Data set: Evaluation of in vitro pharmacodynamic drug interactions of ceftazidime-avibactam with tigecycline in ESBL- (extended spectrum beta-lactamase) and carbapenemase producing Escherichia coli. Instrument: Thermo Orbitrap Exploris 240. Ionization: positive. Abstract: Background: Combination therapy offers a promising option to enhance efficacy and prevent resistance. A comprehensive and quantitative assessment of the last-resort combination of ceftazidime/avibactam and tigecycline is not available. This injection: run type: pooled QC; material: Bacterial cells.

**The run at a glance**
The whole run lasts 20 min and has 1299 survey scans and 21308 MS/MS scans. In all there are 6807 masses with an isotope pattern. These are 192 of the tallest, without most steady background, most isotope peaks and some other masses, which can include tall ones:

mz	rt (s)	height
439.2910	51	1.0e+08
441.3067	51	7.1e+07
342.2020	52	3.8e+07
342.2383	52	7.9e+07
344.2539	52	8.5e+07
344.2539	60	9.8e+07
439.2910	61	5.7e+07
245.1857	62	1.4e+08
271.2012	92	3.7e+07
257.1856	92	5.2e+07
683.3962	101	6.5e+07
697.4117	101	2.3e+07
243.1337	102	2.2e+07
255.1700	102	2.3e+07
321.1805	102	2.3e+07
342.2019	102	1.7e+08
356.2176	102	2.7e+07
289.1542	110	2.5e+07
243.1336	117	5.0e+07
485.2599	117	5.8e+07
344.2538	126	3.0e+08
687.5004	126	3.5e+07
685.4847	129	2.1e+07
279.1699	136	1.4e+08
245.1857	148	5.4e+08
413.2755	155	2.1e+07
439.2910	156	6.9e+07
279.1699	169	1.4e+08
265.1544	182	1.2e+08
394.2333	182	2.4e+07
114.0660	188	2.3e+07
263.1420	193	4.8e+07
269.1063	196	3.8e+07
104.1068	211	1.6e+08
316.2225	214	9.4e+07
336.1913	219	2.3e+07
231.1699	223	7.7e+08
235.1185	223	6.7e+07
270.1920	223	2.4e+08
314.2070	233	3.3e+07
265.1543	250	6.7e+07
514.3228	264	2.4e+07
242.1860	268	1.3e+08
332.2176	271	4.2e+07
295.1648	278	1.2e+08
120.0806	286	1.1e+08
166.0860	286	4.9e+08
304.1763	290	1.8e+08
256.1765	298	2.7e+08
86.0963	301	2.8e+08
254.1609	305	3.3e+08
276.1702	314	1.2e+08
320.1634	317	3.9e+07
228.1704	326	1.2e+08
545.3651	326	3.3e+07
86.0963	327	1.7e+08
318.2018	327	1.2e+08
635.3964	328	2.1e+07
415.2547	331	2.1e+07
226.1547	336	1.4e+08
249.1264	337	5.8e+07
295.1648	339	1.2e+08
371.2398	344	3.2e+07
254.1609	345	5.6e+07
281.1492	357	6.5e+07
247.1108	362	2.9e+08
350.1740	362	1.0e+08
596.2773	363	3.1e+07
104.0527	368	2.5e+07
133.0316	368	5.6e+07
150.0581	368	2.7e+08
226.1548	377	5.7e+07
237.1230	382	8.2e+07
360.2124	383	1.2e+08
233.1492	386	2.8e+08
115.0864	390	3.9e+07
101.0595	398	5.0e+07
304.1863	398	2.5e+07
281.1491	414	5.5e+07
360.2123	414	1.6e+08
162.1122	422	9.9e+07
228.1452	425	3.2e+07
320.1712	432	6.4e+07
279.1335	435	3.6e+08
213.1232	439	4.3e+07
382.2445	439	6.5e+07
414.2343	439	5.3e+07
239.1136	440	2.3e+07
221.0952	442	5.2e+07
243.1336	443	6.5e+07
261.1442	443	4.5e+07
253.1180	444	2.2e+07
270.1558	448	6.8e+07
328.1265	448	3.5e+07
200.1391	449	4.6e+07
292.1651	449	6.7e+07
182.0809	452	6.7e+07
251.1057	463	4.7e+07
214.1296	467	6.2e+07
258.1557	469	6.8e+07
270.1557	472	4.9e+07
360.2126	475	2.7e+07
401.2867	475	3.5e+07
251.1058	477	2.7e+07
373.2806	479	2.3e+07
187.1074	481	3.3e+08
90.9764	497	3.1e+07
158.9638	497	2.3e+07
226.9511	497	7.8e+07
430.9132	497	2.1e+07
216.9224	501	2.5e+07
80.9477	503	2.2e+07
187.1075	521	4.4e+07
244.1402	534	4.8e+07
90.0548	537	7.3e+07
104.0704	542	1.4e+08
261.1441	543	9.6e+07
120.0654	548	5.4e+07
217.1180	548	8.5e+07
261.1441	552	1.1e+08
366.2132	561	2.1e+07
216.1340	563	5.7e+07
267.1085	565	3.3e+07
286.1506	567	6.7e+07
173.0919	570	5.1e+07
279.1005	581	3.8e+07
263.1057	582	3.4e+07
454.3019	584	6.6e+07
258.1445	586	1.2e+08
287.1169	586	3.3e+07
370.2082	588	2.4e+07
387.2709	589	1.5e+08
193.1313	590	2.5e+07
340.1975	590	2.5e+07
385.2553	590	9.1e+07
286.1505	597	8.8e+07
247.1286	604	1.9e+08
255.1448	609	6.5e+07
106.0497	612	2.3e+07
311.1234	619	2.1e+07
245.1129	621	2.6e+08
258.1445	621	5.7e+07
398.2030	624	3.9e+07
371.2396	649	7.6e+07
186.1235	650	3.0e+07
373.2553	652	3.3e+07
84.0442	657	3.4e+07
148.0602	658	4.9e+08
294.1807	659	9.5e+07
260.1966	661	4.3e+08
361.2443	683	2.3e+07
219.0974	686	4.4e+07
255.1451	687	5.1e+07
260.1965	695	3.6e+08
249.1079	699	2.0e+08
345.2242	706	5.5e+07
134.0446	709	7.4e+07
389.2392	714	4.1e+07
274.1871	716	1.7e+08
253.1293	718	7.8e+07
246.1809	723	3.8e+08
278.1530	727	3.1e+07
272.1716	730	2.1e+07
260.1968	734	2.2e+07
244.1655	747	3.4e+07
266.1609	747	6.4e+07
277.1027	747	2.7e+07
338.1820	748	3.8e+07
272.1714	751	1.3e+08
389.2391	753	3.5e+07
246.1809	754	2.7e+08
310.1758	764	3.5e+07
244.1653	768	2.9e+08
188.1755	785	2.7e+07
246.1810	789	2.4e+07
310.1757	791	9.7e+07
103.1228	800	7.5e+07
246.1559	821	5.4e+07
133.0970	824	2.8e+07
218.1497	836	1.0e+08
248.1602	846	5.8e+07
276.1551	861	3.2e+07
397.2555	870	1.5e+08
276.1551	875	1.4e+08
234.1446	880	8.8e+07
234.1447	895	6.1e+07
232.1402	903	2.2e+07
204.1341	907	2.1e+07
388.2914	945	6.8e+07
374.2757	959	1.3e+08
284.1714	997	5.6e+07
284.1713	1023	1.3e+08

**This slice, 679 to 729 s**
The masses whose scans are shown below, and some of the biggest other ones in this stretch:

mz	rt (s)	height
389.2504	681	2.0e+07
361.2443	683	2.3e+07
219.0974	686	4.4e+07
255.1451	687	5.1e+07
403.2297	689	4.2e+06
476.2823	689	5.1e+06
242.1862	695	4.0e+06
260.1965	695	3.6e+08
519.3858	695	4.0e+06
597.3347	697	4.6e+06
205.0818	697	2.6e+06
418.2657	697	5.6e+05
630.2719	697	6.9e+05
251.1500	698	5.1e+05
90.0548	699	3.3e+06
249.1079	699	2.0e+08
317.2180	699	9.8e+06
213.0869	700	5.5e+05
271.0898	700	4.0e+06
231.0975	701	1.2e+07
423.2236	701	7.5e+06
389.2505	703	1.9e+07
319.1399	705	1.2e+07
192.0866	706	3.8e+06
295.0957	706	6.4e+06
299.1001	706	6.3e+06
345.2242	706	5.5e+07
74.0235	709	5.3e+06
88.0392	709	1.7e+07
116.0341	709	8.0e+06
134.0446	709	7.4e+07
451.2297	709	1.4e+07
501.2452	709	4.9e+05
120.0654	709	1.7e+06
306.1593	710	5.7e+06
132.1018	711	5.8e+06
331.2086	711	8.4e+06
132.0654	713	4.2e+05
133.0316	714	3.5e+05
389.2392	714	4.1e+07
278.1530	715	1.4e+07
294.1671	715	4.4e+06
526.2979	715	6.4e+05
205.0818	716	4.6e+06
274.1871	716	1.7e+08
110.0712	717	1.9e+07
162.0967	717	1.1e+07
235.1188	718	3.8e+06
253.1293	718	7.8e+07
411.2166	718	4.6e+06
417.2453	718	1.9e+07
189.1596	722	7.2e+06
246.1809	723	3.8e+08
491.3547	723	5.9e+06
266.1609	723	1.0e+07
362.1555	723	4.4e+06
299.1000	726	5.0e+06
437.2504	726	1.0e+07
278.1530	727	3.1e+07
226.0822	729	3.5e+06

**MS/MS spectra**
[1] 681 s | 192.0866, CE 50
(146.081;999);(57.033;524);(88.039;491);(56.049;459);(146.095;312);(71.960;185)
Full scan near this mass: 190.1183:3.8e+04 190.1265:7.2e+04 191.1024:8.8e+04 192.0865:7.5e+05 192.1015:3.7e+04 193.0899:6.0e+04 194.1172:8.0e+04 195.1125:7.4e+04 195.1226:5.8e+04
Ion C7H14NO5+, likely [M+H]+ of C7H13NO5; structure open. Class: Carboxylic acids and derivatives.
Candidates for C7H13NO5 [M+H]+, with the chance of each:
  CC(NC(C(=O)O)C(C)O)C(=O)O 24%
  CC(CO)NC(CC(=O)O)C(=O)O 8%
  not listed 68%
Peak formulas, by exact mass:
  56.049 C3H6N+
  57.033 C3H5O+
  88.039 C3H6NO2+
  146.081 C6H12NO3+ (CH2O2 lost)

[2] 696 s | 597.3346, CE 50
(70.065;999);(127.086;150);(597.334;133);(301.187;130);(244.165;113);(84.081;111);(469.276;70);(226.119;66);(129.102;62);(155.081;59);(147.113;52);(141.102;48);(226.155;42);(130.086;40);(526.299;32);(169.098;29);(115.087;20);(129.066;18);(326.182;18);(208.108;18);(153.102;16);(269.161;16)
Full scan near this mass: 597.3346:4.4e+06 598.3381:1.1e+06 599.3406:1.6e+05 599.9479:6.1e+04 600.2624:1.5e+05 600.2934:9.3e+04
Ion C26H45N8O8+, likely [M+H]+ of C26H44N8O8; structure open. Class: Polypeptides.
Candidates for C26H44N8O8 [M+H]+, with the chance of each:
  CC(N)C(=O)NCC(=O)N1CCCC1C(=O)NC(C)C(=O)NCC(=O)N1CCCC1C(=O)NC(CCCCN)C(=O)O (in silico) 19%
  not listed 81%
Peak formulas, by exact mass:
  70.065 C4H8N+
  84.081 C5H10N+
  127.086 C6H11N2O+
  129.102 C6H13N2O+
  130.086 C6H12NO2+
  141.102 C7H13N2O+
  147.113 C6H15N2O2+
  155.081 C7H11N2O2+
  226.119 C10H16N3O3+
  226.155 C11H20N3O2+
  244.165 C11H22N3O3+
  469.276 C21H37N6O6+
  597.334 precursor

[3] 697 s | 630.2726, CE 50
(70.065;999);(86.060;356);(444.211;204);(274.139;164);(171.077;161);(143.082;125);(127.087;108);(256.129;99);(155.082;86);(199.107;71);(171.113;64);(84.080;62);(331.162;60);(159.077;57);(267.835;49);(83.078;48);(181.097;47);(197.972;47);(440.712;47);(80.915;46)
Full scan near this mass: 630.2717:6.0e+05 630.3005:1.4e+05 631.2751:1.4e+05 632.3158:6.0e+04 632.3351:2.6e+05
Ion C25H40N7O12+, likely [M+H]+ of C25H39N7O12; structure open. Class: Polypeptides.
Peak formulas, by exact mass:
  70.065 C4H8N+
  84.080 C5H10N+
  86.060 C4H8NO+
  127.087 C6H11N2O+
  143.082 C6H11N2O2+
  155.082 C7H11N2O2+
  159.077 C6H11N2O3+
  171.077 C7H11N2O3+
  171.113 C8H15N2O2+
  181.097 C9H13N2O2+
  199.107 C9H15N2O3+
  274.139 C11H20N3O5+
  331.162 C13H23N4O6+

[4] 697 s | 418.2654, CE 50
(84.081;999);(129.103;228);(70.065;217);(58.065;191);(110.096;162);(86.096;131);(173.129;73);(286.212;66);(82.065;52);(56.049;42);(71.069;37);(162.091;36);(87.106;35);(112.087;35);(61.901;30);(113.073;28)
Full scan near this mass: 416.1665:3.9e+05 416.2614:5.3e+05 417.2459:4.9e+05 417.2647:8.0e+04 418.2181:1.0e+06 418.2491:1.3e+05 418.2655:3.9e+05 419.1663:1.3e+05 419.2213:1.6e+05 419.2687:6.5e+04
Ion C18H36N5O6+, likely [M+H]+ of C18H35N5O6; structure open. Class: Polypeptides.
Candidates for C18H35N5O6 [M+H]+, with the chance of each:
  CC(C)CC(NC(=O)C(NC(=O)CNC(=O)C(N)CCCCN)C(C)O)C(=O)O (in silico) 7%
  CCC(C)C(NC(=O)C(NC(=O)CNC(=O)C(N)CCCCN)C(C)O)C(=O)O (in silico) 3%
  not listed 90%
Peak formulas, by exact mass:
  56.049 C3H6N+
  58.065 C3H8N+
  70.065 C4H8N+
  82.065 C5H8N+
  84.081 C5H10N+
  86.096 C5H12N+
  110.096 C7H12N+
  129.103 C6H13N2O+
  173.129 C8H17N2O2+
  286.212 C14H28N3O3+

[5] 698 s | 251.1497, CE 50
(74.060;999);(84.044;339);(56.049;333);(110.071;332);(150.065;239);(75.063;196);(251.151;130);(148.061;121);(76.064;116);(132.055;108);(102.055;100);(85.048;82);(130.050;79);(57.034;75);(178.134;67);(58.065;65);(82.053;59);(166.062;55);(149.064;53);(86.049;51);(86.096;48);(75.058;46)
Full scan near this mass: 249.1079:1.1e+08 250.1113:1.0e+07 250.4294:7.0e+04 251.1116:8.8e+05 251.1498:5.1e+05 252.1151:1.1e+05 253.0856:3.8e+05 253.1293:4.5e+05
Composition C12H19N4O2+; not identified further. Class: Carboxylic acids and derivatives.
Candidates for C12H18N4O2 [M+H]+, with the chance of each:
  Cyclo(histidyl-leucyl), CC(C)CC1NC(=O)C(Cc2cnc[nH]2)NC1=O 26%
  not listed 74%
Peak formulas, by exact mass:
  56.049 C3H6N+
  57.034 C3H5O+
  58.065 C3H8N+
  74.060 C3H8NO+
  84.044 C4H6NO+
  86.096 C5H12N+
  102.055 C4H8NO2+
  110.071 C5H8N3+
  132.055 C7H6N3+
  150.065 C7H8N3O+
  166.062 C7H8N3O2+ (C5H11N lost)
  178.134 C10H16N3+ (C2H3NO2 lost)
  251.151 precursor

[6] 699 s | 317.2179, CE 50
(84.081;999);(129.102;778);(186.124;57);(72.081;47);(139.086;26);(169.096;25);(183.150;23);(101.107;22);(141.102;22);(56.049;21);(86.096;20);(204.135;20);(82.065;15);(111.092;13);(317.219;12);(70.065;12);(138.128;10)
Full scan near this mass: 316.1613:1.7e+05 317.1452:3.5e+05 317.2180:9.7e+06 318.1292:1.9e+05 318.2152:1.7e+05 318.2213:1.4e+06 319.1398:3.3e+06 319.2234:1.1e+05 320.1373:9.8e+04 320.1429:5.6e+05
Ion C14H29N4O4+, likely [M+H]+ of C14H28N4O4; structure open. Class: Polypeptides.
Peak formulas, by exact mass:
  72.081 C4H10N+
  84.081 C5H10N+
  129.102 C6H13N2O+
  186.124 C8H16N3O2+
  317.219 precursor

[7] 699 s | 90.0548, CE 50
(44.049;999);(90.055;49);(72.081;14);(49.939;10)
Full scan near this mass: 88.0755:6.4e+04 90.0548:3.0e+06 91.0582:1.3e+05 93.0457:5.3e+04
Composition C3H8NO2+; not identified further. Possibly formed in the source.
Peak formulas, by exact mass:
  44.049 C2H6N+ (CH2O2 lost)
  90.055 precursor

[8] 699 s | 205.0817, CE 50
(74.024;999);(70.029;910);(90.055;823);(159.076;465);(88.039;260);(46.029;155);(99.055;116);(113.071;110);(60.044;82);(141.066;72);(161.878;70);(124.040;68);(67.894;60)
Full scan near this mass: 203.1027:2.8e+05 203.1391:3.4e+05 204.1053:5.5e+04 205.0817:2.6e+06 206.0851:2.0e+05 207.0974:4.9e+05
Ion C7H13N2O5+, likely [M+H]+ of C7H12N2O5; structure open.
Candidates for C7H12N2O5 [M+H]+, with the chance of each:
  beta-aspartyl-alanine, CC(NC(=O)CC(N)C(=O)O)C(=O)O 38%
  aspartylalanine, CC(NC(=O)C(N)CC(=O)O)C(=O)O 14%
  Ala-asp, CC(N)C(=O)NC(CC(=O)O)C(=O)O 3%
  not listed 45%
Peak formulas, by exact mass:
  46.029 CH4NO+
  60.044 C2H6NO+
  70.029 C3H4NO+
  74.024 C2H4NO2+
  88.039 C3H6NO2+
  90.055 C3H8NO2+
  99.055 C4H7N2O+
  113.071 C5H9N2O+ (C2H4O4 lost)
  124.040 C6H6NO2+
  141.066 C6H9N2O2+ (CH2O2 + H2O lost)
  159.076 C6H11N2O3+ (CH2O2 lost)

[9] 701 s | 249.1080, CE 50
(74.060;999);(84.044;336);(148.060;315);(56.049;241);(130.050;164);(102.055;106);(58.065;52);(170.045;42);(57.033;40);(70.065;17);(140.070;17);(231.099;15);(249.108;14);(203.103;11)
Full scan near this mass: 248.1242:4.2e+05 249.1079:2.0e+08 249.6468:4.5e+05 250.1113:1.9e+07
Composition C9H17N2O6+; not identified further. Class: Carboxylic acids and derivatives.
Peak formulas, by exact mass:
  56.049 C3H6N+
  58.065 C3H8N+
  74.060 C3H8NO+
  84.044 C4H6NO+
  102.055 C4H8NO2+
  130.050 C5H8NO3+
  148.060 C5H10NO4+
  170.045 C7H8NO4+
  249.108 precursor

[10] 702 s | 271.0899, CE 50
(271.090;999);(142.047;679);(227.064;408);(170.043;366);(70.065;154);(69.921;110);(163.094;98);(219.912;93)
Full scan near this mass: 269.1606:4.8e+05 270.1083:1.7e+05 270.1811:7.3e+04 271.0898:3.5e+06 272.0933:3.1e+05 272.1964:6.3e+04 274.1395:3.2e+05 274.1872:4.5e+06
Ion C9H16N2NaO6+, likely [M+Na]+ of C9H16N2O6; structure open. Class: Carboxylic acids and derivatives.
Candidates for C9H16N2O6 [M+Na]+, with the chance of each:
  Thr-Glu, CC(O)C(N)C(=O)NC(CCC(=O)O)C(=O)O 43%
  not listed 57%
Peak formulas, by exact mass:
  70.065 C4H8N+
  142.047 C4H9NNaO3+
  170.043 C5H9NNaO4+
  227.064 C7H12N2NaO5+ (C2H4O lost)
  271.090 precursor

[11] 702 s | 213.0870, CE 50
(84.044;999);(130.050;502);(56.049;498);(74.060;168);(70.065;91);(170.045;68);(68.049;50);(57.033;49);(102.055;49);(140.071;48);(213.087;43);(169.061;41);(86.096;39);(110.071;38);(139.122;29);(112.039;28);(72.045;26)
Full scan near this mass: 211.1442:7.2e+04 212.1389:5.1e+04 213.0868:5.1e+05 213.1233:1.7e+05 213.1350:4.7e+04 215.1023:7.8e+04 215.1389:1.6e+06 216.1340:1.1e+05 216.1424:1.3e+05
Composition C9H13N2O4+; not identified further. Class: Carboxylic acids and derivatives.
Peak formulas, by exact mass:
  56.049 C3H6N+
  57.033 C3H5O+
  68.049 C4H6N+
  70.065 C4H8N+
  74.060 C3H8NO+
  84.044 C4H6NO+
  102.055 C4H8NO2+
  130.050 C5H8NO3+ (C4H5NO lost)
  140.071 C7H10NO2+ (C2H3NO2 lost)
  169.061 C7H9N2O3+ (C2H4O lost)
  170.045 C7H8NO4+ (C2H5N lost)
  213.087 precursor

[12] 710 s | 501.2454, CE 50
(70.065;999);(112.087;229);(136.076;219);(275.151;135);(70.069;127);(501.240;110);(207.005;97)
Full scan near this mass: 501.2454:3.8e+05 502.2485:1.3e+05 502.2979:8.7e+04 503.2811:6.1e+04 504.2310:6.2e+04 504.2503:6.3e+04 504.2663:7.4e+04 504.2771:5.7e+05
Ion C24H33N6O6+, likely [M+H]+ of C24H32N6O6; structure open. Class: Polypeptides.
Candidates for C24H32N6O6 [M+H]+, with the chance of each:
  Arg-Tyr-Tyr, NC(N)=NCCCC(N)C(=O)NC(Cc1ccc(O)cc1)C(=O)NC(Cc1ccc(O)cc1)C(=O)O 49%
  not listed 51%
Peak formulas, by exact mass:
  70.065 C4H8N+
  112.087 C5H10N3+
  136.076 C8H10NO+
  275.151 C14H19N4O2+
  501.240 precursor

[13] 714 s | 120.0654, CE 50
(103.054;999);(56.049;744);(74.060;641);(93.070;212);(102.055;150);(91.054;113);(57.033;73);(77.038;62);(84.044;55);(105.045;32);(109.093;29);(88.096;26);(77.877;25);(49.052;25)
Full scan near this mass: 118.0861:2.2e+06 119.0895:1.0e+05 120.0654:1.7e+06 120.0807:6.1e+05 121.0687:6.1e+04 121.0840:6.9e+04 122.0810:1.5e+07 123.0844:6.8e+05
Composition C4H10NO3+; not identified further. Class: Carboxylic acids and derivatives.
Peak formulas, by exact mass:
  56.049 C3H6N+ (CH2O2 + H2O lost)
  57.033 C3H5O+ (CH5NO2 lost)
  74.060 C3H8NO+ (CH2O2 lost)
  84.044 C4H6NO+ (2 H2O lost)
  102.055 C4H8NO2+ (H2O lost)

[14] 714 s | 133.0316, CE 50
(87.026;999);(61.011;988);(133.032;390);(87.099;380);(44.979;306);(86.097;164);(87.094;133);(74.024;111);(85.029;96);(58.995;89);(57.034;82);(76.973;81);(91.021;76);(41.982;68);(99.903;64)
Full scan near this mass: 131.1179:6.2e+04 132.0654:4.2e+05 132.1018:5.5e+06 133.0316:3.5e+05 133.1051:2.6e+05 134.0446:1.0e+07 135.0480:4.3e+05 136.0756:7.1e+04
Mass differences fit CH2O2 to 87.026. Fragments with one fitting formula: 85.029 C4H5O2+, 57.034 C3H5O+.

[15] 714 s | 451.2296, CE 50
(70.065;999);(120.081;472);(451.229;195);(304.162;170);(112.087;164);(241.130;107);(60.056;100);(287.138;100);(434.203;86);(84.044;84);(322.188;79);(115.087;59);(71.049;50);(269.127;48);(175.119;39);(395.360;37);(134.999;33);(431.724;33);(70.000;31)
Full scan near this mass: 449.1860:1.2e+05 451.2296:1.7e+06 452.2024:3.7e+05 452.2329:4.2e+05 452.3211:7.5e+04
[M+H]+ of C20H30N6O6; a weak lead is Arg-Phe-Glu, NC(N)=NCCCC(N)C(=O)NC(Cc1ccccc1)C(=O)NC(CCC(=O)O)C(=O)O or something close to it.
Peak formulas, by exact mass:
  70.065 C4H8N+
  71.049 C4H7O+
  84.044 C4H6NO+
  112.087 C5H10N3+
  115.087 C5H11N2O+
  120.081 C8H10N+
  241.130 C10H17N4O3+
  287.138 C14H17N5O2+•
  304.162 C11H22N5O5+
  434.203 C20H28N5O6+ (NH3 lost)
  451.229 precursor

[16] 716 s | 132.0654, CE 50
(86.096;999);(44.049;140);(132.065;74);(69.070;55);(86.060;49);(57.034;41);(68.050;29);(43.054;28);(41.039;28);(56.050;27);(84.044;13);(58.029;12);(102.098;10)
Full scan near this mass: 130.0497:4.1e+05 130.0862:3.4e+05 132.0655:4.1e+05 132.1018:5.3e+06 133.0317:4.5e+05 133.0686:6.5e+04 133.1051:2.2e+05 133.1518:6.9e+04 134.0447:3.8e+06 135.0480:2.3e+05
Composition C5H10NO3+; not identified further. Some main peaks are unassigned, so the spectrum may be mixed. The spectrum may be mixed.

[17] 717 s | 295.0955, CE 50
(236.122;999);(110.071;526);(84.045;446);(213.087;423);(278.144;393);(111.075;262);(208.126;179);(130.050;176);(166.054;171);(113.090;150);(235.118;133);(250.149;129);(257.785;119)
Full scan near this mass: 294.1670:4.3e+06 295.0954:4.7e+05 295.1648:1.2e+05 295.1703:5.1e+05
Composition C10H19N2O6S+; not identified further. This scan alone may not settle the call. The spectrum may be mixed.

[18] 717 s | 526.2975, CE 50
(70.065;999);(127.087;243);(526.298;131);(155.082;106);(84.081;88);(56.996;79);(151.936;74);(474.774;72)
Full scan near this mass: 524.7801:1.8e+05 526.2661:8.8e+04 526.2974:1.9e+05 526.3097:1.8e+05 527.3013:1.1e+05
Fragments with one fitting formula: 127.087 C6H11N2O+, 84.081 C5H10N+, 70.065 C4H8N+. Possible markers: 70.065 (proline immonium). The spectrum may be mixed.

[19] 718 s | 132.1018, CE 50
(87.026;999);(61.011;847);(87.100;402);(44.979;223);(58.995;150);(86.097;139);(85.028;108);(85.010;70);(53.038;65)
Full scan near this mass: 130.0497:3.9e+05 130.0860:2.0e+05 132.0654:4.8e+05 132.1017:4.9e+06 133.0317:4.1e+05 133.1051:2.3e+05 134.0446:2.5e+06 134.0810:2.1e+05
Composition C6H14NO2+; not identified further. Possibly formed in the source. Some main peaks are unassigned, so the spectrum may be mixed.

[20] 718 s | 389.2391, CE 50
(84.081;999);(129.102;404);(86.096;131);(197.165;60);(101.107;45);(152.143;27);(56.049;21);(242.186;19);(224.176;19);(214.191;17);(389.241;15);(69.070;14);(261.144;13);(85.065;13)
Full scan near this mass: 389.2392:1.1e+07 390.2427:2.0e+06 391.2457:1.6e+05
[M+H]+ of C17H32N4O6; a weak lead is Lys-Ile-Glu, CCC(C)C(NC(=O)C(N)CCCCN)C(=O)NC(CCC(=O)O)C(=O)O or something close to it. Class: Polypeptides.
Candidates for C17H32N4O6 [M+H]+, with the chance of each:
  Lys-Ile-Glu, CCC(C)C(NC(=O)C(N)CCCCN)C(=O)NC(CCC(=O)O)C(=O)O 30%
  Lys-Leu-Glu, CC(C)CC(NC(=O)C(N)CCCCN)C(=O)NC(CCC(=O)O)C(=O)O 11%
  not listed 59%
Peak formulas, by exact mass:
  84.081 C5H10N+
  86.096 C5H12N+
  101.107 C5H13N2+
  129.102 C6H13N2O+
  197.165 C11H21N2O+
  389.241 precursor

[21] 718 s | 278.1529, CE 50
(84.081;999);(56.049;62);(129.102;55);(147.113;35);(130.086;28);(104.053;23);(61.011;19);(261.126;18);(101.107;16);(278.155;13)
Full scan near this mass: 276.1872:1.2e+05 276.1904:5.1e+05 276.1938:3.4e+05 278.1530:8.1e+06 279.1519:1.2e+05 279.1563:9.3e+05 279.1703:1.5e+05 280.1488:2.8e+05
[M+H]+ of C11H23N3O3S; a weak lead is Lys-Met, CSCCC(NC(=O)C(N)CCCCN)C(=O)O or something close to it. Class: Carboxylic acids and derivatives.
Candidates for C11H23N3O3S [M+H]+, with the chance of each:
  Lys-Met, CSCCC(NC(=O)C(N)CCCCN)C(=O)O 43%
  methionyllysine, CSCCC(N)C(=O)NC(CCCCN)C(=O)O 5%
  not listed 52%
Peak formulas, by exact mass:
  56.049 C3H6N+
  84.081 C5H10N+
  129.102 C6H13N2O+
  278.155 precursor

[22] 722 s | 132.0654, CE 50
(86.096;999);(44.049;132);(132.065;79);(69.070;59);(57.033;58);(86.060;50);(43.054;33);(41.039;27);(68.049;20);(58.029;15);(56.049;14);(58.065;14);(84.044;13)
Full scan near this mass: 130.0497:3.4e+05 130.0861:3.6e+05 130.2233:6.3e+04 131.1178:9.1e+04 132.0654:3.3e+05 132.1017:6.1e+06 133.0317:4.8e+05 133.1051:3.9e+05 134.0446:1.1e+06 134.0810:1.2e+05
Composition C5H10NO3+; not identified further. Some main peaks are unassigned, so the spectrum may be mixed. The spectrum may be mixed.

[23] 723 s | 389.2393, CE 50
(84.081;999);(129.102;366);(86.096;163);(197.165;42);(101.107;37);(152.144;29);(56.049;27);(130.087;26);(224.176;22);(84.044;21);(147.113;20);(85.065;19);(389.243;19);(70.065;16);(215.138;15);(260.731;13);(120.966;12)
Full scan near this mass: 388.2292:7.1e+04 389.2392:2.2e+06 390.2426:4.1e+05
[M+H]+ of C17H32N4O6; a weak lead is Lys-Ile-Glu, CCC(C)C(NC(=O)C(N)CCCCN)C(=O)NC(CCC(=O)O)C(=O)O or something close to it. Class: Polypeptides.
Candidates for C17H32N4O6 [M+H]+, with the chance of each:
  Lys-Ile-Glu, CCC(C)C(NC(=O)C(N)CCCCN)C(=O)NC(CCC(=O)O)C(=O)O 30%
  Lys-Leu-Glu, CC(C)CC(NC(=O)C(N)CCCCN)C(=O)NC(CCC(=O)O)C(=O)O 11%
  not listed 59%
Peak formulas, by exact mass:
  84.081 C5H10N+
  86.096 C5H12N+
  129.102 C6H13N2O+
  197.165 C11H21N2O+
  389.243 precursor

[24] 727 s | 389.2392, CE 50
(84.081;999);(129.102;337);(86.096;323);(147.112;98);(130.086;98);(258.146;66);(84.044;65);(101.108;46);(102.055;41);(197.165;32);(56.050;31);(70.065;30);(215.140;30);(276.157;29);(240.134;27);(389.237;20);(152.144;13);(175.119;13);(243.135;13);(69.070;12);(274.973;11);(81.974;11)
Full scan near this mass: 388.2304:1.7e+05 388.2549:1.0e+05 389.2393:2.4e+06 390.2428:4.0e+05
[M+H]+ of C17H32N4O6; a weak lead is Lys-Ile-Glu, CCC(C)C(NC(=O)C(N)CCCCN)C(=O)NC(CCC(=O)O)C(=O)O or something close to it. Class: Polypeptides.
Candidates for C17H32N4O6 [M+H]+, with the chance of each:
  Lys-Ile-Glu, CCC(C)C(NC(=O)C(N)CCCCN)C(=O)NC(CCC(=O)O)C(=O)O 30%
  Lys-Leu-Glu, CC(C)CC(NC(=O)C(N)CCCCN)C(=O)NC(CCC(=O)O)C(=O)O 11%
  not listed 59%
Peak formulas, by exact mass:
  84.044 C4H6NO+
  84.081 C5H10N+
  86.096 C5H12N+
  101.108 C5H13N2+
  102.055 C4H8NO2+
  129.102 C6H13N2O+
  130.086 C6H12NO2+
  147.112 C6H15N2O2+
  389.237 precursor

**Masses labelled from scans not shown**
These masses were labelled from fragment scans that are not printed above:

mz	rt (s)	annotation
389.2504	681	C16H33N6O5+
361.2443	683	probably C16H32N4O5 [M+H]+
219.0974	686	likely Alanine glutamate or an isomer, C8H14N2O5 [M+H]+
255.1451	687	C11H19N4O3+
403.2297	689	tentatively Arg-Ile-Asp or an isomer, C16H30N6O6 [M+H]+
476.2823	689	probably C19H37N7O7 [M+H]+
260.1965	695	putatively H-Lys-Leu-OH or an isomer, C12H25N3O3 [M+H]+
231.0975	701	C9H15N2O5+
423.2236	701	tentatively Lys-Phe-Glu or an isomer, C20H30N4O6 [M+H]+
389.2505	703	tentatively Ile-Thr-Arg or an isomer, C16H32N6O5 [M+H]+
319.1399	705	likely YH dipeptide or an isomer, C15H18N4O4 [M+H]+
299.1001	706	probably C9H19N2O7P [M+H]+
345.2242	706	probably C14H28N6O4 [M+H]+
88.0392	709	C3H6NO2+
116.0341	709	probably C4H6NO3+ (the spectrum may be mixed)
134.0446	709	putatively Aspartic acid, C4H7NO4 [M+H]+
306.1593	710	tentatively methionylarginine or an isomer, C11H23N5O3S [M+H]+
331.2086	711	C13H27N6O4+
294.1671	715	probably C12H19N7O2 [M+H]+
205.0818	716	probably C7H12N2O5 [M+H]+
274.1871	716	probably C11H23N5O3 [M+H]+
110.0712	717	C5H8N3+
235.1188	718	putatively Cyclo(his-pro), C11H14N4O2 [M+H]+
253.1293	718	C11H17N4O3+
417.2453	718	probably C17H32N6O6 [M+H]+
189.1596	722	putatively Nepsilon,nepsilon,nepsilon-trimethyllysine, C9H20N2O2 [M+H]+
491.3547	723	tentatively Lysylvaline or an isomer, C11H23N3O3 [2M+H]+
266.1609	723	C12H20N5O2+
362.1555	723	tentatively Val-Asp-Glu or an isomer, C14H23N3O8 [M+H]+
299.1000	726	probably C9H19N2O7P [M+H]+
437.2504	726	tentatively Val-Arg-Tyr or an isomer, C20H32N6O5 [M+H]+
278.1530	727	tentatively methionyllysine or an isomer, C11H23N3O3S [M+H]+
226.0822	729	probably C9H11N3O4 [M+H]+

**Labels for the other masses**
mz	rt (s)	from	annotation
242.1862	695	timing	probably [M+H-H2O]+ of the molecule that gives 260.1965 (putatively H-Lys-Leu-OH or an isomer)
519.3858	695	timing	probably [2M+H]+ of the molecule that gives 260.1965 (putatively H-Lys-Leu-OH or an isomer)
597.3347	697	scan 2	probably C26H44N8O8 [M+H]+
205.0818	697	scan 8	probably C7H12N2O5 [M+H]+
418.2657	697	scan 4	probably C18H35N5O6 [M+H]+
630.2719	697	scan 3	probably C25H39N7O12 [M+H]+
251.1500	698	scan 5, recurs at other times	C12H19N4O2+ (perhaps background, or a peak's tail)
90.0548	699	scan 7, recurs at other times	C3H8NO2+ (perhaps background, or a peak's tail)
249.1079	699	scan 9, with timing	probably [M+H]+ of the molecule that gives 271.0898 (C9H16N2O6)
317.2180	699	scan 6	probably C14H28N4O4 [M+H]+
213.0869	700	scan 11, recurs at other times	C9H13N2O4+ (perhaps background, or a peak's tail)
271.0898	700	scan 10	probably C9H16N2O6 [M+Na]+
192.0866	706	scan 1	probably C7H13NO5 [M+H]+
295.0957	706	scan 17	probably C10H19N2O6S+ (the spectrum may be mixed)
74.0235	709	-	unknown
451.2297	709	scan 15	tentatively Arg-Phe-Glu or an isomer, C20H30N6O6 [M+H]+
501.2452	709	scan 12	probably C24H32N6O6 [M+H]+
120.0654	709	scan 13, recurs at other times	C4H10NO3+ (perhaps background, or a peak's tail)
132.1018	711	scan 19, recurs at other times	probably C6H14NO2+ (the spectrum may be mixed) (perhaps background, or a peak's tail)
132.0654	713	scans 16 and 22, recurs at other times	probably C5H10NO3+ (the spectrum may be mixed) (perhaps background, or a peak's tail)
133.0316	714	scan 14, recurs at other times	unknown (perhaps background, or a peak's tail)
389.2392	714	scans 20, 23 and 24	tentatively Lys-Ile-Glu or an isomer, C17H32N4O6 [M+H]+
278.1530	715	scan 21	tentatively Lys-Met or an isomer, C11H23N3O3S [M+H]+
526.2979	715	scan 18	unknown
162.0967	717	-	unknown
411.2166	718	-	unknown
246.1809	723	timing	probably [M+H]+ of the molecule that gives 491.3547 (tentatively Lysylvaline or an isomer)

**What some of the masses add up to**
- At 695 s, 3 masses probably come from one molecule, putatively H-Lys-Leu-OH or an isomer (C12H25N3O3): 260.1965 [M+H]+, 242.1862 [M+H-H2O]+ and 519.3858 [2M+H]+.
- At 700 s, 2 masses probably come from one molecule, C9H16N2O6: 271.0898 [M+Na]+ and 249.1079 [M+H]+.
- At 723 s, 2 masses probably come from one molecule, tentatively Lysylvaline or an isomer (C11H23N3O3): 491.3547 [2M+H]+ and 246.1809 [M+H]+.